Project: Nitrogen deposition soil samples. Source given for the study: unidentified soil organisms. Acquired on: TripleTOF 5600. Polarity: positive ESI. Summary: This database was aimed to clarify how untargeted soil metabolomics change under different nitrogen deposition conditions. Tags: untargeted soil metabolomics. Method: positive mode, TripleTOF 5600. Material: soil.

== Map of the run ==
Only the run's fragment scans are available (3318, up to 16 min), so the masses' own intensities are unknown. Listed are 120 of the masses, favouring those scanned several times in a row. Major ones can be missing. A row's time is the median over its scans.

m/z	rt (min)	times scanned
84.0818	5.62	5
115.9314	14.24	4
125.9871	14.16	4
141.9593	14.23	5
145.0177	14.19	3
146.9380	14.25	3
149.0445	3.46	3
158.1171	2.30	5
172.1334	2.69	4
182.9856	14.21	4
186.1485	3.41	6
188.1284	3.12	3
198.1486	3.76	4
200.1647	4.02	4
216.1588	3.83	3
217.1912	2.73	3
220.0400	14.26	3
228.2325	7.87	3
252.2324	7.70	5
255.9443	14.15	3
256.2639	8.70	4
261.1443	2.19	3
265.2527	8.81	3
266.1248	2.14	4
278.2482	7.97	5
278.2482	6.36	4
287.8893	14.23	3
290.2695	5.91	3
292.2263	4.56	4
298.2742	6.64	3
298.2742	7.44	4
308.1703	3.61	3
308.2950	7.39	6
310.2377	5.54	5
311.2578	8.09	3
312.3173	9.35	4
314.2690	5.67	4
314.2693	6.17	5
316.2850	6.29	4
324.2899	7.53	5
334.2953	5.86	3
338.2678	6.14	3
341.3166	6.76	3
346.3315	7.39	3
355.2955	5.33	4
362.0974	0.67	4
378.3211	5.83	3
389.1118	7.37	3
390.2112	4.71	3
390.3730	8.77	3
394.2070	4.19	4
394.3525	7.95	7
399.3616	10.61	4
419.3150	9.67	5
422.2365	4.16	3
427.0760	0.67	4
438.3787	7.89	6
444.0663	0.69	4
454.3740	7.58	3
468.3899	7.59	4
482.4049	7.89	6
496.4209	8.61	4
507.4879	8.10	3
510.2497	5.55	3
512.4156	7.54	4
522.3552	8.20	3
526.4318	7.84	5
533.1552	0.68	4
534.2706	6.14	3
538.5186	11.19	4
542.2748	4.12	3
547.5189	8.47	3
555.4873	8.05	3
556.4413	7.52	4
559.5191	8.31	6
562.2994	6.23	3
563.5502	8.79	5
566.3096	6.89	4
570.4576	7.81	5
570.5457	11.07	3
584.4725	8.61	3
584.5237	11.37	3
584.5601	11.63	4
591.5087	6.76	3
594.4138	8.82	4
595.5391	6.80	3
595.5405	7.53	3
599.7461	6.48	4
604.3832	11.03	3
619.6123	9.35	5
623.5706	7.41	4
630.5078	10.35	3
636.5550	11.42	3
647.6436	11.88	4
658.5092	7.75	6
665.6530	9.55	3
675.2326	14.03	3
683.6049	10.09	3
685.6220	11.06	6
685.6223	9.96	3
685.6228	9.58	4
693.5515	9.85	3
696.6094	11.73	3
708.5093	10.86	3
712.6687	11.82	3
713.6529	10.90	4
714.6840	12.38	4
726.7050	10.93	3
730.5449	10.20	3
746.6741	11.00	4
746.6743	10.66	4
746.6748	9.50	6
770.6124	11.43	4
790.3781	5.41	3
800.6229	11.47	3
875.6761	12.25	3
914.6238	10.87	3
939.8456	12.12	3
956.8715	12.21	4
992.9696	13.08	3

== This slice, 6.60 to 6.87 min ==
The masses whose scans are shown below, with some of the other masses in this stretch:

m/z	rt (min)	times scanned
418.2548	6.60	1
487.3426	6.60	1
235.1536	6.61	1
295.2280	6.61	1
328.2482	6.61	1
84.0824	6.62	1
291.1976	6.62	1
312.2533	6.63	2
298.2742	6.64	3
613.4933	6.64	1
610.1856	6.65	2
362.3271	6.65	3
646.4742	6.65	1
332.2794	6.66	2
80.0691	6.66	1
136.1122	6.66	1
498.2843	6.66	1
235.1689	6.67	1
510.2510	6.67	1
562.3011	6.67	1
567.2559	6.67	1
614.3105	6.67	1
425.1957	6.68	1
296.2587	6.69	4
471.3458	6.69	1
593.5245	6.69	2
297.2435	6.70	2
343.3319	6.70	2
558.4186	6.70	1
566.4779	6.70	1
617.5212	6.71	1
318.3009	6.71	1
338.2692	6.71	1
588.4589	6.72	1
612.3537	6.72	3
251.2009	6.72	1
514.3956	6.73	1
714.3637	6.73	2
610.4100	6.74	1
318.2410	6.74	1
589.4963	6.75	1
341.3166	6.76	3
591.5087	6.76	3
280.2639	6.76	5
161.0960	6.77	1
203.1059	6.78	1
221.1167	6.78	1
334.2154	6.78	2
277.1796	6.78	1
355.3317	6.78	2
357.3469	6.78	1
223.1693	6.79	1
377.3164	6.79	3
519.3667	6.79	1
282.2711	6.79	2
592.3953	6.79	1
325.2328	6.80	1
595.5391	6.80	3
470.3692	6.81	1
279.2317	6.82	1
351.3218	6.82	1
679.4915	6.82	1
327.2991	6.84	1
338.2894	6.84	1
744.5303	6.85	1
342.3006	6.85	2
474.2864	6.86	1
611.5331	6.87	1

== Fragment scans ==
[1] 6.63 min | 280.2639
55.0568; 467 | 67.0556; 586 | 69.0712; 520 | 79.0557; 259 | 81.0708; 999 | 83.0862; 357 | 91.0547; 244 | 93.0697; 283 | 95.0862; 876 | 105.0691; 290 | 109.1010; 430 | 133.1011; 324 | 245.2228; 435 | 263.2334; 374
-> Ion formula C18H34NO+; adduct and structure open. Likely class: Fatty Acyls.
Assigned peaks:
- 67.0556 = C5H7+
- 69.0712 = C5H9+
- 79.0557 = C6H7+
- 81.0708 = C6H9+
- 83.0862 = C6H11+
- 91.0547 = C7H7+
- 93.0697 = C7H9+
- 95.0862 = C7H11+
- 105.0691 = C8H9+
- 109.1010 = C8H13+
- 133.1011 = C10H13+

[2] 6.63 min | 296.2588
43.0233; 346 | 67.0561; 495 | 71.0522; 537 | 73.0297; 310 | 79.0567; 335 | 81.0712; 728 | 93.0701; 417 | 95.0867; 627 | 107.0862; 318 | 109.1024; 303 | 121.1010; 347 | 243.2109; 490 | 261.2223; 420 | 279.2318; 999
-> Ion formula C18H34NO2+; adduct and structure open.
Assigned peaks:
- 73.0297 = C3H5O2+
- 81.0712 = C6H9+
- 93.0701 = C7H9+
- 95.0867 = C7H11+
- 107.0862 = C8H11+
- 109.1024 = C8H13+
- 121.1010 = C9H13+
- 243.2109 = C18H27+ (2 H2O + NH3 lost)
- 261.2223 = C18H29O+ (H2O + NH3 lost)
- 279.2318 = C18H31O2+ (NH3 lost)

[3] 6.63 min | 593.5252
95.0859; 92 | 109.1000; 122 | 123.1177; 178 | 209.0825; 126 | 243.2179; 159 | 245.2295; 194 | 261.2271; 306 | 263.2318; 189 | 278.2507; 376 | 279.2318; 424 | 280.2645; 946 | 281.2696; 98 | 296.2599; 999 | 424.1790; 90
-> Small ions: 123.1177 C9H15+, 95.0859 C7H11+.

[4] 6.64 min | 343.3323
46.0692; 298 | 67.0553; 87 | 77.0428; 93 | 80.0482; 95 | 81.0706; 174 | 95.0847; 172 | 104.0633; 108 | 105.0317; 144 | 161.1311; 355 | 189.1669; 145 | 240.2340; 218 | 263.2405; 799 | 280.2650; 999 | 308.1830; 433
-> Small ions: 81.0706 C6H9+, 67.0553 C5H7+.

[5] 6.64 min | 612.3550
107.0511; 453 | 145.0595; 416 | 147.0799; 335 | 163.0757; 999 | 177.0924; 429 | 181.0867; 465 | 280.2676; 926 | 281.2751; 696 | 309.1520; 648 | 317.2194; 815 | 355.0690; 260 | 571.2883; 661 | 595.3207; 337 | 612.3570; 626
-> Small ions: 145.0595 C5H9N2O3+.

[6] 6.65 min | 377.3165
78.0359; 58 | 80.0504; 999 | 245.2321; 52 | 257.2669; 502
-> Tentative composition C23H41N2O2+.
Assigned peaks:
- 80.0504 = C5H6N+

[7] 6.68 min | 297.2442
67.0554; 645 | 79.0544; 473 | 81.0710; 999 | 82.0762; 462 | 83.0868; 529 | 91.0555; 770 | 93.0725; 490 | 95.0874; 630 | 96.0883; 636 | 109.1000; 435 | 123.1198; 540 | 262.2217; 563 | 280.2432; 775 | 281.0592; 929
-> Ion formula C18H33O3+; adduct and structure open. Some main peaks are unassigned, so the spectrum may be mixed.

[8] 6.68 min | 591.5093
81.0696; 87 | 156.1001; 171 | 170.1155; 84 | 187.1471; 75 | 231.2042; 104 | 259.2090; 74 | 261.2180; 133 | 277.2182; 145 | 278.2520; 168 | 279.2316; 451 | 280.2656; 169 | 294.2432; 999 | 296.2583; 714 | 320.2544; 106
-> Tentative composition C36H67N2O4+. Another ion of the same compound would help confirm this.
Assigned peaks:
- 81.0696 = C6H9+
- 187.1471 = C14H19+
- 261.2180 = C13H29N2O3+
- 277.2182 = C18H29O2+
- 279.2316 = C18H31O2+
- 280.2656 = C18H34NO+
- 294.2432 = C18H32NO2+
- 296.2583 = C18H34NO2+

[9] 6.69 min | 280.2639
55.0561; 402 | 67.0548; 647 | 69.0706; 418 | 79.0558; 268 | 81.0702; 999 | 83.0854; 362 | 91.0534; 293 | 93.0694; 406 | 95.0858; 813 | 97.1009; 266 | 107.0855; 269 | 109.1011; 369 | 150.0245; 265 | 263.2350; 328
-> Ion formula C18H34NO+; adduct and structure open.
Assigned peaks:
- 67.0548 = C5H7+
- 69.0706 = C5H9+
- 79.0558 = C6H7+
- 81.0702 = C6H9+
- 83.0854 = C6H11+
- 91.0534 = C7H7+
- 93.0694 = C7H9+
- 95.0858 = C7H11+
- 97.1009 = C7H13+
- 107.0855 = C8H11+
- 109.1011 = C8H13+
- 263.2350 = C18H31O+ (NH3 lost)

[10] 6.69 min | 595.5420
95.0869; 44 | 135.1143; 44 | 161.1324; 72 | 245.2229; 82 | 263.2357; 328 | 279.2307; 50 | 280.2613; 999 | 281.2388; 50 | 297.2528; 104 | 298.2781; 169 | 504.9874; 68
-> Tentative composition C36H71N2O4+.
Assigned peaks:
- 95.0869 = C7H11+
- 135.1143 = C5H15N2O2+
- 161.1324 = C12H17+
- 245.2229 = C13H29N2O2+
- 280.2613 = C18H34NO+
- 297.2528 = C17H33N2O2+

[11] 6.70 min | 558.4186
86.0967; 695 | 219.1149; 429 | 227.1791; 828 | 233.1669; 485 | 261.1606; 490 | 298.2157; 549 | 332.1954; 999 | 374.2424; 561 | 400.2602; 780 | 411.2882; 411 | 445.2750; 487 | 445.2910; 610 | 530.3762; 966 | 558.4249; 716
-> Small ions: 86.0967 C5H12N+. Often a marker: 86.0967 (leucine or isoleucine immonium); isomers are possible.

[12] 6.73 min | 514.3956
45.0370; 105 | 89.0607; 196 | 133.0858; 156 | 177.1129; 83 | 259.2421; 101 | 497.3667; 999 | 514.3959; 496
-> Tentatively CCCCCCCCCOCCOCCOCCOCCOCCOCCOCCOCCO (C25H52O9, [M+NH4]+). A better scan would help confirm this.
Possible structures for C25H52O9 [M+NH4]+ (probability):
- CCCCCCCCCOCCOCCOCCOCCOCCOCCOCCOCCO 51%
- not listed 49%
Assigned peaks:
- 89.0607 = C4H9O2+
- 133.0858 = C6H13O3+
- 177.1129 = C8H17O4+
- 259.2421 = C19H31+
- 497.3667 = C25H53O9+ (NH3 lost)
- 514.3959 = C25H56NO9+ (precursor)

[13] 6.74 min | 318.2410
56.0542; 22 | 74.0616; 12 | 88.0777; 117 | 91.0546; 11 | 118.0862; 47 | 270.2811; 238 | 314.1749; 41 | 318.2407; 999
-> Ion formula C18H33NNaO2+; adduct and structure open. Another ion of the same compound would help confirm this.

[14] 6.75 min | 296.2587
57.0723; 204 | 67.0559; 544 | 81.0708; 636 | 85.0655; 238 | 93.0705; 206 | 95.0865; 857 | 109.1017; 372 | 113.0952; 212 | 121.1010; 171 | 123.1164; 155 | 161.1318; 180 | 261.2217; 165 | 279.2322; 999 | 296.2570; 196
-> Ion formula C18H34NO2+; adduct and structure open.
Assigned peaks:
- 67.0559 = C5H7+
- 81.0708 = C6H9+
- 85.0655 = C5H9O+
- 93.0705 = C7H9+
- 95.0865 = C7H11+
- 109.1017 = C8H13+
- 113.0952 = C7H13O+
- 121.1010 = C9H13+
- 123.1164 = C9H15+
- 161.1318 = C12H17+
- 261.2217 = C18H29O+ (H2O + NH3 lost)
- 279.2322 = C18H31O2+ (NH3 lost)
- 296.2570 = C18H34NO2+ (precursor)

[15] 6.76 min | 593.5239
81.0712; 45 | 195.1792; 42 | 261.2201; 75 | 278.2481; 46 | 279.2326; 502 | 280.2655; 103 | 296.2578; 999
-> Candidate ion formulas, none certain: C36H69N2O4+, score 0.26.

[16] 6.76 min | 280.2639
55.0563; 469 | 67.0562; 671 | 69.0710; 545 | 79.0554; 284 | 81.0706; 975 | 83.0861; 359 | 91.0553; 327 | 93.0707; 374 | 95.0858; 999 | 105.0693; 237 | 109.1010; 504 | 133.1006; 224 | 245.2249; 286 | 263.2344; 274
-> Ion formula C18H34NO+; adduct and structure open.
Assigned peaks:
- 69.0710 = C5H9+
- 79.0554 = C6H7+
- 81.0706 = C6H9+
- 83.0861 = C6H11+
- 91.0553 = C7H7+
- 93.0707 = C7H9+
- 95.0858 = C7H11+
- 105.0693 = C8H9+
- 109.1010 = C8H13+
- 133.1006 = C10H13+
- 245.2249 = C18H29+ (H2O + NH3 lost)

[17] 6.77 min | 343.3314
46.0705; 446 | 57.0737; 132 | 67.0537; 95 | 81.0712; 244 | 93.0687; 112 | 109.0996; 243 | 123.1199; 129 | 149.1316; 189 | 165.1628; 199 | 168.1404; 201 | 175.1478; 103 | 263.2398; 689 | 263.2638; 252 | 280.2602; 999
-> Small ions: 81.0712 C6H9+.

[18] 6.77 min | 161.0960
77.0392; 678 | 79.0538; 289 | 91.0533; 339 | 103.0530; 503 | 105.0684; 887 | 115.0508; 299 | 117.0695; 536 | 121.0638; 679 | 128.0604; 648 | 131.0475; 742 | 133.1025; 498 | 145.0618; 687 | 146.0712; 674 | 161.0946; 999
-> Ion formula C11H13O+; adduct and structure open.

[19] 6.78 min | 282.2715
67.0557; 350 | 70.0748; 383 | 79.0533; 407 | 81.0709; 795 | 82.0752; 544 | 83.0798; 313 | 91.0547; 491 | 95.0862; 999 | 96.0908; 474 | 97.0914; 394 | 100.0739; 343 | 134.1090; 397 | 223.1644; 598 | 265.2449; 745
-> Neutral losses: NH3 to 265.2449. Small ions: 81.0709 C6H9+, 67.0557 C5H7+.

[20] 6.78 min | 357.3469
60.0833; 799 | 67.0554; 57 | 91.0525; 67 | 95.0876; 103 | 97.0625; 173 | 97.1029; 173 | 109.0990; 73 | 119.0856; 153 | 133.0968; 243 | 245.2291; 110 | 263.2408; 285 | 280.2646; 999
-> Tentative composition C21H45N2O2+.
Assigned peaks:
- 67.0554 = C5H7+
- 97.1029 = C7H13+
- 119.0856 = C9H11+
- 133.0968 = C5H13N2O2+
- 280.2646 = C18H34NO+

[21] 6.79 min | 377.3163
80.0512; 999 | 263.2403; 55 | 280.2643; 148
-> Tentative composition C23H41N2O2+. A better scan would help confirm this.
Assigned peaks:
- 80.0512 = C5H6N+
- 280.2643 = C18H34NO+ (C5H7NO lost)

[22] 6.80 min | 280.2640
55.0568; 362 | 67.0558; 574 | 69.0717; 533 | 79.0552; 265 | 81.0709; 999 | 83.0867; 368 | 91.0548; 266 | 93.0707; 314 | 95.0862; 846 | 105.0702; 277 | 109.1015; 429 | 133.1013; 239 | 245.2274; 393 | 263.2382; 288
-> Ion formula C18H34NO+; adduct and structure open. Likely class: Fatty Acyls.
Assigned peaks:
- 67.0558 = C5H7+
- 79.0552 = C6H7+
- 81.0709 = C6H9+
- 83.0867 = C6H11+
- 91.0548 = C7H7+
- 93.0707 = C7H9+
- 95.0862 = C7H11+
- 105.0702 = C8H9+
- 109.1015 = C8H13+
- 133.1013 = C10H13+
- 245.2274 = C18H29+ (H2O + NH3 lost)
- 263.2382 = C18H31O+ (NH3 lost)

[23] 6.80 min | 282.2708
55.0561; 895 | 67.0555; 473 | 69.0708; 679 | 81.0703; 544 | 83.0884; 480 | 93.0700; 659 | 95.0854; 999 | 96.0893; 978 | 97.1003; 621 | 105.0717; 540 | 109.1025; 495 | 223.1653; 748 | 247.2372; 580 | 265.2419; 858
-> Tentative composition C18H34NO+. What was isolated is the M+2 isotope of that ion.

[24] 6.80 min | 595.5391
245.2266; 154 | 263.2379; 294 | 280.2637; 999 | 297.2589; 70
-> Ion formula C36H71N2O4+; adduct and structure open.
Assigned peaks:
- 245.2266 = C18H29+
- 263.2379 = C18H31O+
- 280.2637 = C18H34NO+
- 297.2589 = C22H33+

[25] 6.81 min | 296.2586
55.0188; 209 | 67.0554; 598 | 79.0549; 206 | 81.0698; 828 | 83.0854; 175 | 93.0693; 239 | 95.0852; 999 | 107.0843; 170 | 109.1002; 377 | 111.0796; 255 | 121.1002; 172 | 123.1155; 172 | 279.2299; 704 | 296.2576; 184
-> Ion formula C18H34NO2+; adduct and structure open.
Assigned peaks:
- 55.0188 = C3H3O+
- 67.0554 = C5H7+
- 79.0549 = C6H7+
- 81.0698 = C6H9+
- 83.0854 = C6H11+
- 93.0693 = C7H9+
- 95.0852 = C7H11+
- 107.0843 = C8H11+
- 109.1002 = C8H13+
- 111.0796 = C7H11O+
- 121.1002 = C9H13+
- 123.1155 = C9H15+
- 279.2299 = C18H31O2+ (NH3 lost)
- 296.2576 = C18H34NO2+ (precursor)

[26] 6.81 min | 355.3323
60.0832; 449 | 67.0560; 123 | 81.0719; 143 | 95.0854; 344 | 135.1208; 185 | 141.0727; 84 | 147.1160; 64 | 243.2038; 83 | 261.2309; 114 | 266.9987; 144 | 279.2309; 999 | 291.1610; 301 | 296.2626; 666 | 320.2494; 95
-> Tentative composition C21H43N2O2+. Some main peaks are unassigned, so the spectrum may be mixed.

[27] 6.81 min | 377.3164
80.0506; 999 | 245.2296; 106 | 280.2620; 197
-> Tentative composition C23H41N2O2+.
Assigned peaks:
- 80.0506 = C5H6N+
- 280.2620 = C18H34NO+ (C5H7NO lost)

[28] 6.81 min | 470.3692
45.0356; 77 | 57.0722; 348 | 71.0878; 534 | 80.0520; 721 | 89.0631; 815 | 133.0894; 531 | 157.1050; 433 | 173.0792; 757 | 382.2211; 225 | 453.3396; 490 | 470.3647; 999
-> Tentative composition C23H52NO8+.

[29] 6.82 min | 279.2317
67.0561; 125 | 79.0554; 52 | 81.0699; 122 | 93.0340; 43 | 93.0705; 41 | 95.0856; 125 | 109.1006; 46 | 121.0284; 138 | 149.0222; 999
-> Ion formula C18H31O2+; adduct and structure open. Some main peaks are unassigned, so the spectrum may be mixed.

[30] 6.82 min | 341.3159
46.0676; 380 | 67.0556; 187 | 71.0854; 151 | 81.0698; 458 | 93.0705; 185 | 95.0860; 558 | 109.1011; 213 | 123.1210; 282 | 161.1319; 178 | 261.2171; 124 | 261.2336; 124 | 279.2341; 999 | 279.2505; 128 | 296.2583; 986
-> Tentative composition C20H41N2O2+. A better scan would help confirm this.
Possible structures for C20H40N2O2 [M+H]+ (probability):
- CC(C)CCC(CC(=O)NCCCN(C)C)C1CCOC(C)(C)C1 13%
- not listed 87%
Assigned peaks:
- 67.0556 = C5H7+
- 71.0854 = C5H11+
- 81.0698 = C6H9+
- 93.0705 = C7H9+
- 95.0860 = C7H11+
- 109.1011 = C8H13+
- 161.1319 = C12H17+
- 261.2336 = C17H29N2+
- 296.2583 = C18H34NO2+ (C2H7N lost)

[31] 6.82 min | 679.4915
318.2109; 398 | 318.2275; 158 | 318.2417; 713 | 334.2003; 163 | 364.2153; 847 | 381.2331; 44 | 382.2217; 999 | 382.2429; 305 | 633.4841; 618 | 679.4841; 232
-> Candidate ion formulas, none certain: C38H67N2O8+, score 0.23. Neutral losses: CH2O2 to 633.4841.

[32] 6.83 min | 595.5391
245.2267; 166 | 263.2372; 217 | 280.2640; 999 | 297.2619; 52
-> Tentative composition C36H71N2O4+.
Assigned peaks:
- 245.2267 = C18H29+
- 263.2372 = C18H31O+
- 280.2640 = C18H34NO+

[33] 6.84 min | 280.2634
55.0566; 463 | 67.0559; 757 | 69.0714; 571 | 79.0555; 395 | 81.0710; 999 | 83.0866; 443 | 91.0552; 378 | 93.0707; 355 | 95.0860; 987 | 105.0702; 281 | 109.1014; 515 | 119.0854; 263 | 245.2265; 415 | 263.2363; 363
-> Ion formula C18H34NO+; adduct and structure open.
Assigned peaks:
- 67.0559 = C5H7+
- 69.0714 = C5H9+
- 79.0555 = C6H7+
- 81.0710 = C6H9+
- 83.0866 = C6H11+
- 91.0552 = C7H7+
- 93.0707 = C7H9+
- 95.0860 = C7H11+
- 105.0702 = C8H9+
- 109.1014 = C8H13+
- 119.0854 = C9H11+
- 245.2265 = C18H29+ (H2O + NH3 lost)
- 263.2363 = C18H31O+ (NH3 lost)

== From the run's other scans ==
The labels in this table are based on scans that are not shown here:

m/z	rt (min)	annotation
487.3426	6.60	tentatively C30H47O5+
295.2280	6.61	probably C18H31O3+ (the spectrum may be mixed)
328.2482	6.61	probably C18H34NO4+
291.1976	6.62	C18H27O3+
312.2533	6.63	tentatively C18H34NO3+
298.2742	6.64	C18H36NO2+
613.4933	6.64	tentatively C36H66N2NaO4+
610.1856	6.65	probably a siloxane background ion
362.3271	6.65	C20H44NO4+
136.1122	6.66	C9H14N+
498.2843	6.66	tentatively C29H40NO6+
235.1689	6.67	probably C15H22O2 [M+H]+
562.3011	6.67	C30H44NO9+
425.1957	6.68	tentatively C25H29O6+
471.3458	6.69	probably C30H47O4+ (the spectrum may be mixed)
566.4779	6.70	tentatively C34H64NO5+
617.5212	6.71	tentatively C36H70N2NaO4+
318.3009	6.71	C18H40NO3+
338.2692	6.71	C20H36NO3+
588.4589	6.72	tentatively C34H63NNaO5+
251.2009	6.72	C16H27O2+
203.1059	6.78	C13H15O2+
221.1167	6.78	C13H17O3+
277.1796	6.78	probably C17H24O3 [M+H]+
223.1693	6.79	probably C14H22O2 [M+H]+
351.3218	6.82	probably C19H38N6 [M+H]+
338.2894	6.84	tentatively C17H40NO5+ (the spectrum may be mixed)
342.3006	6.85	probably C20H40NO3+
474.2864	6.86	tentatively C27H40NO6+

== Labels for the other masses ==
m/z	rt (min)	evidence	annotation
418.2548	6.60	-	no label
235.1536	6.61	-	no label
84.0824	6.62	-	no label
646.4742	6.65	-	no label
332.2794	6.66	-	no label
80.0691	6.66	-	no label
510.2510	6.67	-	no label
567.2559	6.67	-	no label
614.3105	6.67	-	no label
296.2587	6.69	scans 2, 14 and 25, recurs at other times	C18H34NO2+ (perhaps background, or a peak's tail)
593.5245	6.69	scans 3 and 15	no label
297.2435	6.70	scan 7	probably C18H33O3+ (the spectrum may be mixed)
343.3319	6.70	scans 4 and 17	no label
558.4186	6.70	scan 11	no label
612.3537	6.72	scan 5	no label
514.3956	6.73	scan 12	tentatively CCCCCCCCCOCCOCCOCCOCCOCCOCCOCCOCCO, C25H52O9 [M+NH4]+, usually a lab contaminant
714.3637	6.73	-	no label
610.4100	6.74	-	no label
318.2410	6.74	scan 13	probably C18H33NNaO2+
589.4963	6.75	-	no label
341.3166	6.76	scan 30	tentatively C20H41N2O2+
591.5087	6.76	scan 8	tentatively C36H67N2O4+
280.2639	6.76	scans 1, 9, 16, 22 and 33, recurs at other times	C18H34NO+ (perhaps background, or a peak's tail)
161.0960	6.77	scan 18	probably C11H13O+
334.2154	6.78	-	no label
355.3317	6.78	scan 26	tentatively C21H43N2O2+ (the spectrum may be mixed)
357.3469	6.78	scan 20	tentatively C21H45N2O2+
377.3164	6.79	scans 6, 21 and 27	tentatively C23H41N2O2+
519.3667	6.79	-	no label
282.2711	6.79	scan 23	perhaps an isotope peak of C18H34NO+
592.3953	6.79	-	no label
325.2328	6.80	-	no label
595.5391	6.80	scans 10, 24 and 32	tentatively C36H71N2O4+
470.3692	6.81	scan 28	tentatively C23H52NO8+
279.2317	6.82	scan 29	probably C18H31O2+ (the spectrum may be mixed)
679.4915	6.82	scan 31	no label
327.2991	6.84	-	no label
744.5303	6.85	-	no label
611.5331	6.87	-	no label